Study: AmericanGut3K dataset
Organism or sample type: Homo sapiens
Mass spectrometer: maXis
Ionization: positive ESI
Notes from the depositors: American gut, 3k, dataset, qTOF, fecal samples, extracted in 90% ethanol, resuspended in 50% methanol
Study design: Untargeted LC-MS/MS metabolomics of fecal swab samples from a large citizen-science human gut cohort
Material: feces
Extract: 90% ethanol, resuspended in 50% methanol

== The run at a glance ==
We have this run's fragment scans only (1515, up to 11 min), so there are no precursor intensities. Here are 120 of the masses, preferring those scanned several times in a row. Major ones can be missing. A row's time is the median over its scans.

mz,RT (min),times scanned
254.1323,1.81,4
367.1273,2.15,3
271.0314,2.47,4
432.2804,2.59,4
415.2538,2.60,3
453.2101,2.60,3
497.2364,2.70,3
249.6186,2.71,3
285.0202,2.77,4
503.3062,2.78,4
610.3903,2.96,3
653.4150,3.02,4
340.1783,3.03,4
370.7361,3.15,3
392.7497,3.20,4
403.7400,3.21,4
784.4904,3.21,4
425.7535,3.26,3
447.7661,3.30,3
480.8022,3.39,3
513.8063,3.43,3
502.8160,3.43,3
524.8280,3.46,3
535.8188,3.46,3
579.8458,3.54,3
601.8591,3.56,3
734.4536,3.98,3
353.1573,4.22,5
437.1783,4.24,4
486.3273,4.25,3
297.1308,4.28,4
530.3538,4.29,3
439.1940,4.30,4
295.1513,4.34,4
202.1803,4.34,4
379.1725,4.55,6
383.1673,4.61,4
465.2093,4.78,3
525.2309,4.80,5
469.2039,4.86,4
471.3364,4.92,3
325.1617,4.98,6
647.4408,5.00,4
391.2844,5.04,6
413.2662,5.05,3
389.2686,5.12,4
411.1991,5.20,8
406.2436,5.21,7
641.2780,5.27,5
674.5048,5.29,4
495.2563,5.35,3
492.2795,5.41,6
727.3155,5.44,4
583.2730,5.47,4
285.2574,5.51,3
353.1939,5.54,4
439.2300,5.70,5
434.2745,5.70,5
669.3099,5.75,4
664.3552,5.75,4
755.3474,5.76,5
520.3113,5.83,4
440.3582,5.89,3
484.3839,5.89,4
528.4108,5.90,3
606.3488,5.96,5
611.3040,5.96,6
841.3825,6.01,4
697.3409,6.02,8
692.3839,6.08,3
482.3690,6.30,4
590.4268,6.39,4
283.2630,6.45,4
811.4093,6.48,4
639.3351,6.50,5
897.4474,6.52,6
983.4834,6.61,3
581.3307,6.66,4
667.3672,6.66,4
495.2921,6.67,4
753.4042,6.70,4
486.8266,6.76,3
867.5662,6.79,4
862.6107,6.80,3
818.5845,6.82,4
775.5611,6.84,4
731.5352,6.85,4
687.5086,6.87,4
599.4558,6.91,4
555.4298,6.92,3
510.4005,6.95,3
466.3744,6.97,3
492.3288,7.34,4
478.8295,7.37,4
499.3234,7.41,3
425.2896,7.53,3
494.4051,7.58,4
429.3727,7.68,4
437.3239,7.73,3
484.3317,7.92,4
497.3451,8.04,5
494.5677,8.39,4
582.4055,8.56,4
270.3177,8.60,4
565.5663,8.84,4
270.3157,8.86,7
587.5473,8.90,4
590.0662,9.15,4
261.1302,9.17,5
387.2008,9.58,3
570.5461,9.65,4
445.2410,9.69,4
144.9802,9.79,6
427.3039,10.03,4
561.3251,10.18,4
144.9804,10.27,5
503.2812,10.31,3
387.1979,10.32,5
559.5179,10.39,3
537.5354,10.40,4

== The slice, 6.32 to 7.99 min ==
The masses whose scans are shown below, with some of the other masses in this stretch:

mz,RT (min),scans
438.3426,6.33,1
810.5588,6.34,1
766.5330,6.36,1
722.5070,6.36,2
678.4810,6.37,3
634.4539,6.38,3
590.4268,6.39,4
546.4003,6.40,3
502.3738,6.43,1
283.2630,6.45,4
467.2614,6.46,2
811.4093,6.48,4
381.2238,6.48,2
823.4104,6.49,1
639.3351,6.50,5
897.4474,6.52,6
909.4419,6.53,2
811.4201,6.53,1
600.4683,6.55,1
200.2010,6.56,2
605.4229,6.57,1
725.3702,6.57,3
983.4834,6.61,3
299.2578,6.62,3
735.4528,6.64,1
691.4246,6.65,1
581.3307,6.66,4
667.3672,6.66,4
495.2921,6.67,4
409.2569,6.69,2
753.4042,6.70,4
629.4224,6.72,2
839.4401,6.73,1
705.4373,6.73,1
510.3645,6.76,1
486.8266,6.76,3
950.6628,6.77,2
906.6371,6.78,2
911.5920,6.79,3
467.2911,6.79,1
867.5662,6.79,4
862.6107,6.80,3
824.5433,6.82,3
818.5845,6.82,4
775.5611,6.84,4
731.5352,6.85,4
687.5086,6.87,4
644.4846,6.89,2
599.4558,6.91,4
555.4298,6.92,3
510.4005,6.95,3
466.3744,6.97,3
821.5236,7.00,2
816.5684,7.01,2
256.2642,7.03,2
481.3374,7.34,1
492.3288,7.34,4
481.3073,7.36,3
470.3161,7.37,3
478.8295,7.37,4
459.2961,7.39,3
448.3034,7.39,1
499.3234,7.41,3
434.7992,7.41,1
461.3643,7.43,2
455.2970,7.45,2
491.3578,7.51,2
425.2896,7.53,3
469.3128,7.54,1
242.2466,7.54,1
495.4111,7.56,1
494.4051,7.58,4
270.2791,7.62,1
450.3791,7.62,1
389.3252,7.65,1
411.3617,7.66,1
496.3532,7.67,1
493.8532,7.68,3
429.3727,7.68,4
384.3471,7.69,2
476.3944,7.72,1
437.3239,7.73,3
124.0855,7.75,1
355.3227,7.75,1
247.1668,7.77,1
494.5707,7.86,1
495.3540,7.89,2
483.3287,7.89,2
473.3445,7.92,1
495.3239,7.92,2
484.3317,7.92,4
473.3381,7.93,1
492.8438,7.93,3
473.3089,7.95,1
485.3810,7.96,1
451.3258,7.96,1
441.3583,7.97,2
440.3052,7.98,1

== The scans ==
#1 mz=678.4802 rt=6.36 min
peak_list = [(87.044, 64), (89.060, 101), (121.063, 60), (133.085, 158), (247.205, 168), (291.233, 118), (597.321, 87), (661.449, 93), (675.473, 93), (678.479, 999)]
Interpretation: [M+NH4]+ of C35H64O11; a weak lead is CCCCCCCCCc1ccc(OCCOCCOCCOCCOCCOCCOCCOCCOCCOCCO)cc1 or something close to it. (p = 0.51).
Annotated peaks:
678.479 C35H68NO11+ precursor
661.449 C35H65O11+ (NH3 lost)
291.233 C19H31O2+
247.205 C17H27O+
133.085 C6H13O3+
89.060 C4H9O2+
87.044 C4H7O2+
Chance of each structure for C35H64O11 [M+NH4]+:
CCCCCCCCCc1ccc(OCCOCCOCCOCCOCCOCCOCCOCCOCCOCCO)cc1: 0.34
CC(C)C(C)CC(C)(C)c1ccc(OCCOCCOCCOCCOCCOCCOCCOCCOCCOCCO)cc1: 0.06
CC(C)CC(C)CC(C)c1ccc(OCCOCCOCCOCCOCCOCCOCCOCCOCCOCCO)cc1: 0.05
CC(C)CCCCCCc1ccc(OCCOCCOCCOCCOCCOCCOCCOCCOCCOCCO)cc1: 0.05
CCCCCCC(C)(C)c1ccc(OCCOCCOCCOCCOCCOCCOCCOCCOCCOCCO)cc1: 0.05
none of these: 0.45

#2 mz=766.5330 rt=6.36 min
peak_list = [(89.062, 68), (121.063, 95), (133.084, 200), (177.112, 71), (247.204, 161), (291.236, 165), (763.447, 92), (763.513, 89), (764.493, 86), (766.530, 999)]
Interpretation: Tentative composition C39H76NO13+.

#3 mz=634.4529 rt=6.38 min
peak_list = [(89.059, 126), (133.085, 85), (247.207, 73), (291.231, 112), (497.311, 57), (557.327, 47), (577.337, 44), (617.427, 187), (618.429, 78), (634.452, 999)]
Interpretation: [M+NH4]+ of C33H60O10; best candidate, uncertain: Nonoxynol-9, CCCCCCCCCc1ccc(OCCOCCOCCOCCOCCOCCOCCOCCOCCO)cc1. (p = 0.58). Class: Phenol ethers.
Annotated peaks:
617.427 C33H61O10+ (NH3 lost)
291.231 C19H31O2+
133.085 C6H13O3+
89.059 C4H9O2+
Chance of each structure for C33H60O10 [M+NH4]+:
Nonoxynol-9, CCCCCCCCCc1ccc(OCCOCCOCCOCCOCCOCCOCCOCCOCCO)cc1: 0.58
none of these: 0.42

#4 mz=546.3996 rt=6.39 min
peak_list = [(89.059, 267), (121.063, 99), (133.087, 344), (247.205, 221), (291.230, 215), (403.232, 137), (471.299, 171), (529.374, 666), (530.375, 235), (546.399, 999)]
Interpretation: Tentative composition C29H56NO8+. (p = 0.89).
Annotated peaks:
546.399 C29H56NO8+ precursor
529.374 C29H53O8+ (NH3 lost)
403.232 C20H35O8+
291.230 C19H31O2+
247.205 C17H27O+

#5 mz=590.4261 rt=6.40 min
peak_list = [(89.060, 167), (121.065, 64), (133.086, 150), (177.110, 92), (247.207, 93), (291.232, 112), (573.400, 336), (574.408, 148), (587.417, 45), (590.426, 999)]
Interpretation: Likely formula C31H56O9 ([M+NH4]+, ion C31H60NO9+). (p = 0.77).
Annotated peaks:
590.426 C31H60NO9+ precursor
573.400 C31H57O9+ (NH3 lost)
291.232 C19H31O2+
121.065 C8H9O+
Chance of each structure for C31H56O9 [M+NH4]+:
CCCCCCC(C)(C)c1ccc(OCCOCCOCCOCCOCCOCCOCCOCCO)cc1: 0.19
CCCCCCCCCc1ccc(OCCOCCOCCOCCOCCOCCOCCOCCO)cc1: 0.18
none of these: 0.63

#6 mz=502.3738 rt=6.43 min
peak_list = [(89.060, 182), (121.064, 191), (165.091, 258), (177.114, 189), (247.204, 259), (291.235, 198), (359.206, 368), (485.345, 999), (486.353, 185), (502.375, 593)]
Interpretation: Likely formula C27H48O7 ([M+NH4]+, ion C27H52NO7+). (p = 0.85). Class: Benzene and substituted derivatives.
Annotated peaks:
502.375 C27H52NO7+ precursor
485.345 C27H49O7+ (NH3 lost)
359.206 C18H31O7+
247.204 C17H27O+
165.091 C10H13O2+
121.064 C8H9O+
Chance of each structure for C27H48O7 [M+NH4]+:
CCCCCCC(C)(C)c1ccc(OCCOCCOCCOCCOCCOCCO)cc1: 0.13
CCCCCCCCCc1ccc(OCCOCCOCCOCCOCCOCCO)cc1: 0.12
none of these: 0.75

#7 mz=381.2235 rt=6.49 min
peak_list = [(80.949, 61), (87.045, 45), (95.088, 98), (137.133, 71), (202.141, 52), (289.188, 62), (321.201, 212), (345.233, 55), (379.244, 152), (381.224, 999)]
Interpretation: Tentative composition C19H34NaO6+. This scan alone may not settle the call.

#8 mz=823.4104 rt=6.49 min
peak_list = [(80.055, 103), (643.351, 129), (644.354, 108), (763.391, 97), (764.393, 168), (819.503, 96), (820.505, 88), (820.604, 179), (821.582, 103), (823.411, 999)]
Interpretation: Tentative composition C40H64NaO16+. This scan alone may not settle the call.

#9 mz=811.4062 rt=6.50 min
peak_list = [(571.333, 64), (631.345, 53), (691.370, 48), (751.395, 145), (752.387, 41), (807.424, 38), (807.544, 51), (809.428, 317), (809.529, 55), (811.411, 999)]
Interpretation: Tentative composition C39H64NaO16+. This scan alone may not settle the call.

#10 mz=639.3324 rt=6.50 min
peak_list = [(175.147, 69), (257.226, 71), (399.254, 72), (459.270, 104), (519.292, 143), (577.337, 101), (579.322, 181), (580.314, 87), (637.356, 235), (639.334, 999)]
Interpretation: Tentative composition C31H52NaO12+. This scan alone may not settle the call.

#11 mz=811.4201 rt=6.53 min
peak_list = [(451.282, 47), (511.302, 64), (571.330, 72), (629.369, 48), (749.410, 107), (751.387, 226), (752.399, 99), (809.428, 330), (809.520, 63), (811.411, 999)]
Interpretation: Unknown.

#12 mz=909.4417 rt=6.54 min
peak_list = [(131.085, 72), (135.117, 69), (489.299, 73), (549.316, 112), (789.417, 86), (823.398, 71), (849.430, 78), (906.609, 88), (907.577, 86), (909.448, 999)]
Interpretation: Tentative composition C44H70NaO18+. This scan alone may not settle the call.

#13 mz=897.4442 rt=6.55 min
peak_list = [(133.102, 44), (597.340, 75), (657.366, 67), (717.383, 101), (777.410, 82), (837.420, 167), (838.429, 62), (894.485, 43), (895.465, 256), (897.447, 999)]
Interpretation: Tentative composition C43H70NaO18+. This scan alone may not settle the call.

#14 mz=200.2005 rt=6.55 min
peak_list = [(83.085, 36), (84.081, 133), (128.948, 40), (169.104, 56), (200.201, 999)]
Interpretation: Likely formula C12H25NO ([M+H]+, ion C12H26NO+). (p = 0.89).
Annotated peaks:
200.201 C12H26NO+ precursor
84.081 C5H10N+
83.085 C6H11+
Chance of each structure for C12H25NO [M+H]+:
8-pyrrolidin-1-yloctan-1-ol, OCCCCCCCCN1CCCC1: 0.08
2,4-dimethyl-1-piperidin-2-ylpentan-2-ol, CC(C)CC(C)(O)CC1CCCCN1: 0.04
none of these: 0.88

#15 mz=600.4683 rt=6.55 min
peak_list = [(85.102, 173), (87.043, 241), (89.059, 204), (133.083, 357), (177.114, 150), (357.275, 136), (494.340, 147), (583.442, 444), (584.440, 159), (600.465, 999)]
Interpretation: Composition C30H66NO10+; not identified further.

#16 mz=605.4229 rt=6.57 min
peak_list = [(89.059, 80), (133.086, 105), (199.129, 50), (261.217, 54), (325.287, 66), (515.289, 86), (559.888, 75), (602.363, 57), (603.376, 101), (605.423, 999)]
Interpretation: Polidocanol, CCCCCCCCCCCCOCCOCCOCCOCCOCCOCCOCCOCCOCCO or a close isomer (C30H62O10, [M+Na]+).

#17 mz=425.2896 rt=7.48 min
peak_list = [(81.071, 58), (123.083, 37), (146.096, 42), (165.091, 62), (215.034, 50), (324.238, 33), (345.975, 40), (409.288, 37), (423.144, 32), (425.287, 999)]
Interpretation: Tentative composition C22H42NaO6+. This scan alone may not settle the call.

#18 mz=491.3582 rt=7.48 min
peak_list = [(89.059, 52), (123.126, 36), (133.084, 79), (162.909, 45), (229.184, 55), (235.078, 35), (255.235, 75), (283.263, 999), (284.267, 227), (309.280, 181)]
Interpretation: [M+H]+ of C26H50O8; a weak lead is CCCCCCCCCCCCCCCC(=O)OCCOCCOCCOCCOCC(=O)O or something close to it. This scan alone may not settle the call. (p = 0.67).
Annotated peaks:
283.263 C18H35O2+
89.059 C4H9O2+

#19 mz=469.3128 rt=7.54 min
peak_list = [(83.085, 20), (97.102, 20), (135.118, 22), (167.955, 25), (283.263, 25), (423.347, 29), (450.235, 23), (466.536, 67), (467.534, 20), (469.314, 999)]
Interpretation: Tentative composition C26H45O7+. This scan alone may not settle the call.

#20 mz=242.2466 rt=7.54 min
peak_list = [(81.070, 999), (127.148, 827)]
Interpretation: Composition C15H32NO+; not identified further. This scan alone may not settle the call. (p = 0.92).
Annotated peaks:
127.148 C9H19+
81.070 C6H9+

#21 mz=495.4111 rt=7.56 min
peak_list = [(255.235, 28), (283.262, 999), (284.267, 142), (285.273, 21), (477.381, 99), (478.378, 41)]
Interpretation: Tentative composition C26H56NO7+. The selected precursor is its M+1 isotope peak.

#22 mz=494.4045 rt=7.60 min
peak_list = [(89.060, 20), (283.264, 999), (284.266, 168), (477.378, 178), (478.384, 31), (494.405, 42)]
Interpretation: Composition C26H56NO7+; not identified further. Some main peaks are unassigned, so the spectrum may be mixed.

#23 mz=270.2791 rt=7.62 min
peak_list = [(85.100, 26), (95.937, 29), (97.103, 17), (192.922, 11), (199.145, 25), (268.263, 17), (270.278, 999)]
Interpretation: Tentative composition C17H36NO+.

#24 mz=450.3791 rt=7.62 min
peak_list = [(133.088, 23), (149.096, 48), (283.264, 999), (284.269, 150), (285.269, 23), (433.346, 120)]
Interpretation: Composition C24H52NO6+; not identified further. Some main peaks are unassigned, so the spectrum may be mixed.

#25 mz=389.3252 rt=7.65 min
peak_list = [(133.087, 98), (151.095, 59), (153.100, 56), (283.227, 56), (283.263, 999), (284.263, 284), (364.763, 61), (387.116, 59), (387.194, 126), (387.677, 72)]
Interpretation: Tentative formulas, best first: C22H45O5+, score 0.09.

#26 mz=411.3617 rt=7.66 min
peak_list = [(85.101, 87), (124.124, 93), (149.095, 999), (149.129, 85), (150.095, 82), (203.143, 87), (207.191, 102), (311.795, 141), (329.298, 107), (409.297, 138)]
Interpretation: Tentative composition C29H47O+. (p = 0.59).
Annotated peaks:
203.143 C14H19O+
149.095 C10H13O+
85.101 C6H13+
Chance of each structure for C29H46O [M+H]+:
Stigmasta-4,6-dien-3-one, CCC(CCC(C)C1CCC2C3C=CC4=CC(=O)CCC4(C)C3CCC12C)C(C)C: 0.09
CC(C)CCCC(C)C1CCC2C3CCC4=CC(=O)C5(CC5)CC4(C)C3CCC12C: 0.03
none of these: 0.88

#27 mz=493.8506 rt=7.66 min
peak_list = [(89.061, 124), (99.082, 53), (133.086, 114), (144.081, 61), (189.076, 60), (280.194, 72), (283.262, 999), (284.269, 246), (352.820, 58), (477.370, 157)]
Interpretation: Low-mass fragments fit 144.081 C10H10N+, 133.086 C6H13O3+.

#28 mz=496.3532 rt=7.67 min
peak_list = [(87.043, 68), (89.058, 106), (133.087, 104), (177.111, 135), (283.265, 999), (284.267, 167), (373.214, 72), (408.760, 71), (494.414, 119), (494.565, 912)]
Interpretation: Low-mass fragments fit 133.087 C6H13O3+, 87.043 C4H7O2+.

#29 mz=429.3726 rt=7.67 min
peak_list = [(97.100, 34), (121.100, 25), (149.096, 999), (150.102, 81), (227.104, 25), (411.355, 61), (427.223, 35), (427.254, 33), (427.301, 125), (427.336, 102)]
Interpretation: Composition C29H49O2+; not identified further. This scan alone may not settle the call. (p = 0.95).
Annotated peaks:
149.096 C10H13O+

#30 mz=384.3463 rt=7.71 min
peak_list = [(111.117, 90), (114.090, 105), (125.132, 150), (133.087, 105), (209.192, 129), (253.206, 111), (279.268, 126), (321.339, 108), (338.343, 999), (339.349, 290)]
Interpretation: Composition C23H46NO3+; not identified further. This scan alone may not settle the call.

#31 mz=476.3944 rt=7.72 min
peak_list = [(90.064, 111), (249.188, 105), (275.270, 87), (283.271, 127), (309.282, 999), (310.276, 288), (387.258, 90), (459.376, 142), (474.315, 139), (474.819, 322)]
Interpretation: Likely formula C26H50O6 ([M+NH4]+, ion C26H54NO6+). Some main peaks are unassigned, so the spectrum may be mixed.

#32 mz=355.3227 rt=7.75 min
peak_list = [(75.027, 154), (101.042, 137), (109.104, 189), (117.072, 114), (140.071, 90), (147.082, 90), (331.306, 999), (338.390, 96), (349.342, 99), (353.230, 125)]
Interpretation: Low-mass fragments fit 140.071 C7H10NO2+.

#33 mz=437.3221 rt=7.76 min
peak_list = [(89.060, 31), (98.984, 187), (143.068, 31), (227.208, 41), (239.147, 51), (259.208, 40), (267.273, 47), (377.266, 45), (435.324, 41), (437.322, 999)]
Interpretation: Tentative composition C24H46NaO5+. This ion alone may not settle the call.

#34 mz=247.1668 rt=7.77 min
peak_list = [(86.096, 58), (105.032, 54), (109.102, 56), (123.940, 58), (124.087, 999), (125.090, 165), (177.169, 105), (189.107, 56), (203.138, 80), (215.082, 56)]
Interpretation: Tentative composition C12H19N6+. This scan alone may not settle the call. (p = 0.82).
Annotated peaks:
124.087 C6H10N3+
109.102 C8H13+
86.096 C5H12N+

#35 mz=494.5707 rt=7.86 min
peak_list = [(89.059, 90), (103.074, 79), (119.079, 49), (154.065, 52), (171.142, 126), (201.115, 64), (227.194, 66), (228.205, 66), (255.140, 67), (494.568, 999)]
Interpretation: Low-mass fragments fit 89.059 C4H9O2+. Possible markers: 89.059 (polyethylene glycol unit).

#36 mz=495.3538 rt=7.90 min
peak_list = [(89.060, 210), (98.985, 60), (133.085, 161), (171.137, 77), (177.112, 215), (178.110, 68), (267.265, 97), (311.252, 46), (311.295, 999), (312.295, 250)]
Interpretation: Tentative composition C24H52N2O6P+. This scan alone may not settle the call. (p = 0.73).
Annotated peaks:
311.295 C20H39O2+
171.137 C10H19O2+
98.985 H4O4P+

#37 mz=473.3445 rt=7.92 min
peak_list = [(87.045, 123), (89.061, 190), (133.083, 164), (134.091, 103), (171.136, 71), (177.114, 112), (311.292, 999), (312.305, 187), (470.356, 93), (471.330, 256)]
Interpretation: Tentative composition C24H50NaO7+. (p = 0.58).
Annotated peaks:
311.292 C20H39O2+
87.045 C4H7O2+
Chance of each structure for C24H50O7 [M+Na]+:
Hexaethylene glycol monododecyl ether, CCCCCCCCCCCCOCCOCCOCCOCCOCCOCCO: 0.38
none of these: 0.62

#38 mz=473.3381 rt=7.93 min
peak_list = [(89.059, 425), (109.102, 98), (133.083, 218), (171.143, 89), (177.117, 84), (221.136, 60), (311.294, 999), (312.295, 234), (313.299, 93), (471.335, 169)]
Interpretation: Tentative composition C28H45N2O4+. This scan alone may not settle the call. (p = 0.81).
Annotated peaks:
311.294 C20H39O2+

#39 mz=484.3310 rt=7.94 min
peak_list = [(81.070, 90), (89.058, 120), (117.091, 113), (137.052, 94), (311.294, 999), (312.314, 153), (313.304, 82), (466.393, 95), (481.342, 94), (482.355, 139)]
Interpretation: Low-mass fragments fit 81.070 C6H9+.

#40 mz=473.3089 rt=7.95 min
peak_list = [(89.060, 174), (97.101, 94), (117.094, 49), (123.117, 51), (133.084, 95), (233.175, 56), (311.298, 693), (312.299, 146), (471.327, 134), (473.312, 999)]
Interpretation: Tentative composition C25H45O8+. This scan alone may not settle the call.

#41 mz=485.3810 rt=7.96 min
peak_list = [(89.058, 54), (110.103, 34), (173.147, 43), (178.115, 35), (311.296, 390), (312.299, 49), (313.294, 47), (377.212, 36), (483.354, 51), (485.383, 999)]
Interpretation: Tentative composition C28H53O6+. This scan alone may not settle the call.

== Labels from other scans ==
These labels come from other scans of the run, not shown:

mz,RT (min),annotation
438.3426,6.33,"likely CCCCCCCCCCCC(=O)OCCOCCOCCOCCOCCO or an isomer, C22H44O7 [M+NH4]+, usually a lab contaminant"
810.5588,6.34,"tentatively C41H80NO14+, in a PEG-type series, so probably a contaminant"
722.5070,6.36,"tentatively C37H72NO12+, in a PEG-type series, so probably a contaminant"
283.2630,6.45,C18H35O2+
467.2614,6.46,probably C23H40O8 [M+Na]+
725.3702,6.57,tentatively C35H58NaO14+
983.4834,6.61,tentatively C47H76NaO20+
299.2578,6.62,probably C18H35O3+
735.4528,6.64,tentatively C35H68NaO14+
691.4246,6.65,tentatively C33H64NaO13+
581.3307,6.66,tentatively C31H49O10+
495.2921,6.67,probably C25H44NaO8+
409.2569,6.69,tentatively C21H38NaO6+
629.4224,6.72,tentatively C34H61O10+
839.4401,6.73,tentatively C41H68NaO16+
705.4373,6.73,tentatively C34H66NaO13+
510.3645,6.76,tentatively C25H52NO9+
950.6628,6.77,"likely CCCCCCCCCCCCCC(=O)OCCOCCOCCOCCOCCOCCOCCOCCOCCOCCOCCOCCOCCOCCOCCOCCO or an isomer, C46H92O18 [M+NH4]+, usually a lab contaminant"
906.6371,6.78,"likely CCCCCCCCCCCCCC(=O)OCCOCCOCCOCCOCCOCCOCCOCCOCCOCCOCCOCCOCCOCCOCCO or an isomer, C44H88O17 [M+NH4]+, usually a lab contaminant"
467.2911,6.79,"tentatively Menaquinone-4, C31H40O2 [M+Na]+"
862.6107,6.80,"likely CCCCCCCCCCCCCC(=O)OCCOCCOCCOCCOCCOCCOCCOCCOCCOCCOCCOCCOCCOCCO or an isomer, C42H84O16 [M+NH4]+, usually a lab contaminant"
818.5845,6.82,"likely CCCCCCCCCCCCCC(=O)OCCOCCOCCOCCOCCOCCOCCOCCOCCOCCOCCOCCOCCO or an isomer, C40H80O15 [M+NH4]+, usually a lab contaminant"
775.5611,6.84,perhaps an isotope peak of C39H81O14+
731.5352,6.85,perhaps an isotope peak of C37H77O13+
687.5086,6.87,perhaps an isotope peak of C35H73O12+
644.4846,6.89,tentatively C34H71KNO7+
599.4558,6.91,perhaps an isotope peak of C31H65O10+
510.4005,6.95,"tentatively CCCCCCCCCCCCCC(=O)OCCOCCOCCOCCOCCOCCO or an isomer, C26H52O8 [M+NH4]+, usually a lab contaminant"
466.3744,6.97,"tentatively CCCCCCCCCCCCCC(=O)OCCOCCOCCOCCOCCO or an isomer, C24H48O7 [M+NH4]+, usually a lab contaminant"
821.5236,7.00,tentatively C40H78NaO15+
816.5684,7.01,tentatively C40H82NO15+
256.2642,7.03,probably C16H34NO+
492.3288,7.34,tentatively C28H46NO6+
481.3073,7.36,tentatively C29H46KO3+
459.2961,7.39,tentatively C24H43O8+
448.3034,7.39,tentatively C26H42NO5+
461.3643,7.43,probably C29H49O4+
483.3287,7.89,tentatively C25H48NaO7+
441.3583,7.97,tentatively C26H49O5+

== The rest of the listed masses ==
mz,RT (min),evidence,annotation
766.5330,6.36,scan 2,"tentatively C39H76NO13+, in a PEG-type series, so probably a contaminant"
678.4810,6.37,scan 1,"tentatively CCCCCCCCCc1ccc(OCCOCCOCCOCCOCCOCCOCCOCCOCCOCCO)cc1 or an isomer, C35H64O11 [M+NH4]+, usually a lab contaminant"
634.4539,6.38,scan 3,"tentatively Nonoxynol-9, C33H60O10 [M+NH4]+, usually a lab contaminant"
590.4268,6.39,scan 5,"probably C31H56O9 [M+NH4]+, in a PEG-type series, so probably a contaminant"
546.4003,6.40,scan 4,"tentatively C29H56NO8+, in a PEG-type series, so probably a contaminant"
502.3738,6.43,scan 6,"probably C27H48O7 [M+NH4]+, in a PEG-type series, so probably a contaminant"
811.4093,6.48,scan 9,tentatively C39H64NaO16+
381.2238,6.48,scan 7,tentatively C19H34NaO6+
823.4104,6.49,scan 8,tentatively C40H64NaO16+
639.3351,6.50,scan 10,tentatively C31H52NaO12+
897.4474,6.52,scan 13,tentatively C43H70NaO18+
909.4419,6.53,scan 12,tentatively C44H70NaO18+
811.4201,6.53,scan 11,unassigned
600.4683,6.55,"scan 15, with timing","probably [M+NH4]+ of the molecule that gives 605.4229 (likely Polidocanol or an isomer), usually a lab contaminant"
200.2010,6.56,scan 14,probably C12H25NO [M+H]+
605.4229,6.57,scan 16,"likely Polidocanol or an isomer, C30H62O10 [M+Na]+, usually a lab contaminant"
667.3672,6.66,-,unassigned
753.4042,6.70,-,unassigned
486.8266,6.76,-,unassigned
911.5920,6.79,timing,"probably [M+Na]+ of the molecule that gives 906.6371 (C44H88O17), usually a lab contaminant"
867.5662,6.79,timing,"probably [M+Na]+ of the molecule that gives 862.6107 (C42H84O16), usually a lab contaminant"
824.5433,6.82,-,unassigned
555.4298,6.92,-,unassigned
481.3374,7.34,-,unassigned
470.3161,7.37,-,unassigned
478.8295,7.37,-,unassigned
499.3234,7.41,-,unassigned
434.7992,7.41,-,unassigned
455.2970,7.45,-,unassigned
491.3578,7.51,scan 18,"tentatively CCCCCCCCCCCCCCCC(=O)OCCOCCOCCOCCOCC(=O)O or an isomer, C26H50O8 [M+H]+, usually a lab contaminant"
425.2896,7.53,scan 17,tentatively C22H42NaO6+
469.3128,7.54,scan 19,tentatively C26H45O7+
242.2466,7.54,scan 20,probably C15H32NO+
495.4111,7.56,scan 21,perhaps an isotope peak of C26H56NO7+
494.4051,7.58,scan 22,probably C26H56NO7+ (the spectrum may be mixed)
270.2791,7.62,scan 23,tentatively C17H36NO+
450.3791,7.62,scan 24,probably C24H52NO6+ (the spectrum may be mixed)
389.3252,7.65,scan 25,unassigned
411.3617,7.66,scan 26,tentatively C29H47O+
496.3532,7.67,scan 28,unassigned
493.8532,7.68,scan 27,unassigned
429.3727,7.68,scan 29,probably C29H49O2+
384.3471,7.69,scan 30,probably C23H46NO3+
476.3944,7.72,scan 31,probably C26H50O6 [M+NH4]+ (the spectrum may be mixed)
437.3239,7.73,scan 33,tentatively C24H46NaO5+
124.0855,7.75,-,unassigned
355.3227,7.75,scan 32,unassigned
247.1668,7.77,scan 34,tentatively C12H19N6+
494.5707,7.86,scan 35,unassigned
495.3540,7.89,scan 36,tentatively C24H52N2O6P+
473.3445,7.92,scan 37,tentatively C24H50NaO7+
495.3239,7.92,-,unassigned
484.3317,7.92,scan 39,unassigned
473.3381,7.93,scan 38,tentatively C28H45N2O4+
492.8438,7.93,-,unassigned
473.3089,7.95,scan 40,tentatively C25H45O8+
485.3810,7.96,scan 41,tentatively C28H53O6+
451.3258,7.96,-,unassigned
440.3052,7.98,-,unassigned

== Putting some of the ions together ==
- At 6.57 min, 2 masses probably come from one molecule, likely Polidocanol or an isomer (C30H62O10), usually a lab contaminant: 605.4229 [M+Na]+ and 600.4683 [M+NH4]+.
- At 6.78 min, 2 masses probably come from one molecule, likely CCCCCCCCCCCCCC(=O)OCCOCCOCCOCCOCCOCCOCCOCCOCCOCCOCCOCCOCCOCCOCCO or an isomer (C44H88O17), usually a lab contaminant: 906.6371 [M+NH4]+ and 911.5920 [M+Na]+.
- At 6.80 min, 2 masses probably come from one molecule, likely CCCCCCCCCCCCCC(=O)OCCOCCOCCOCCOCCOCCOCCOCCOCCOCCOCCOCCOCCOCCO or an isomer (C42H84O16), usually a lab contaminant: 862.6107 [M+NH4]+ and 867.5662 [M+Na]+.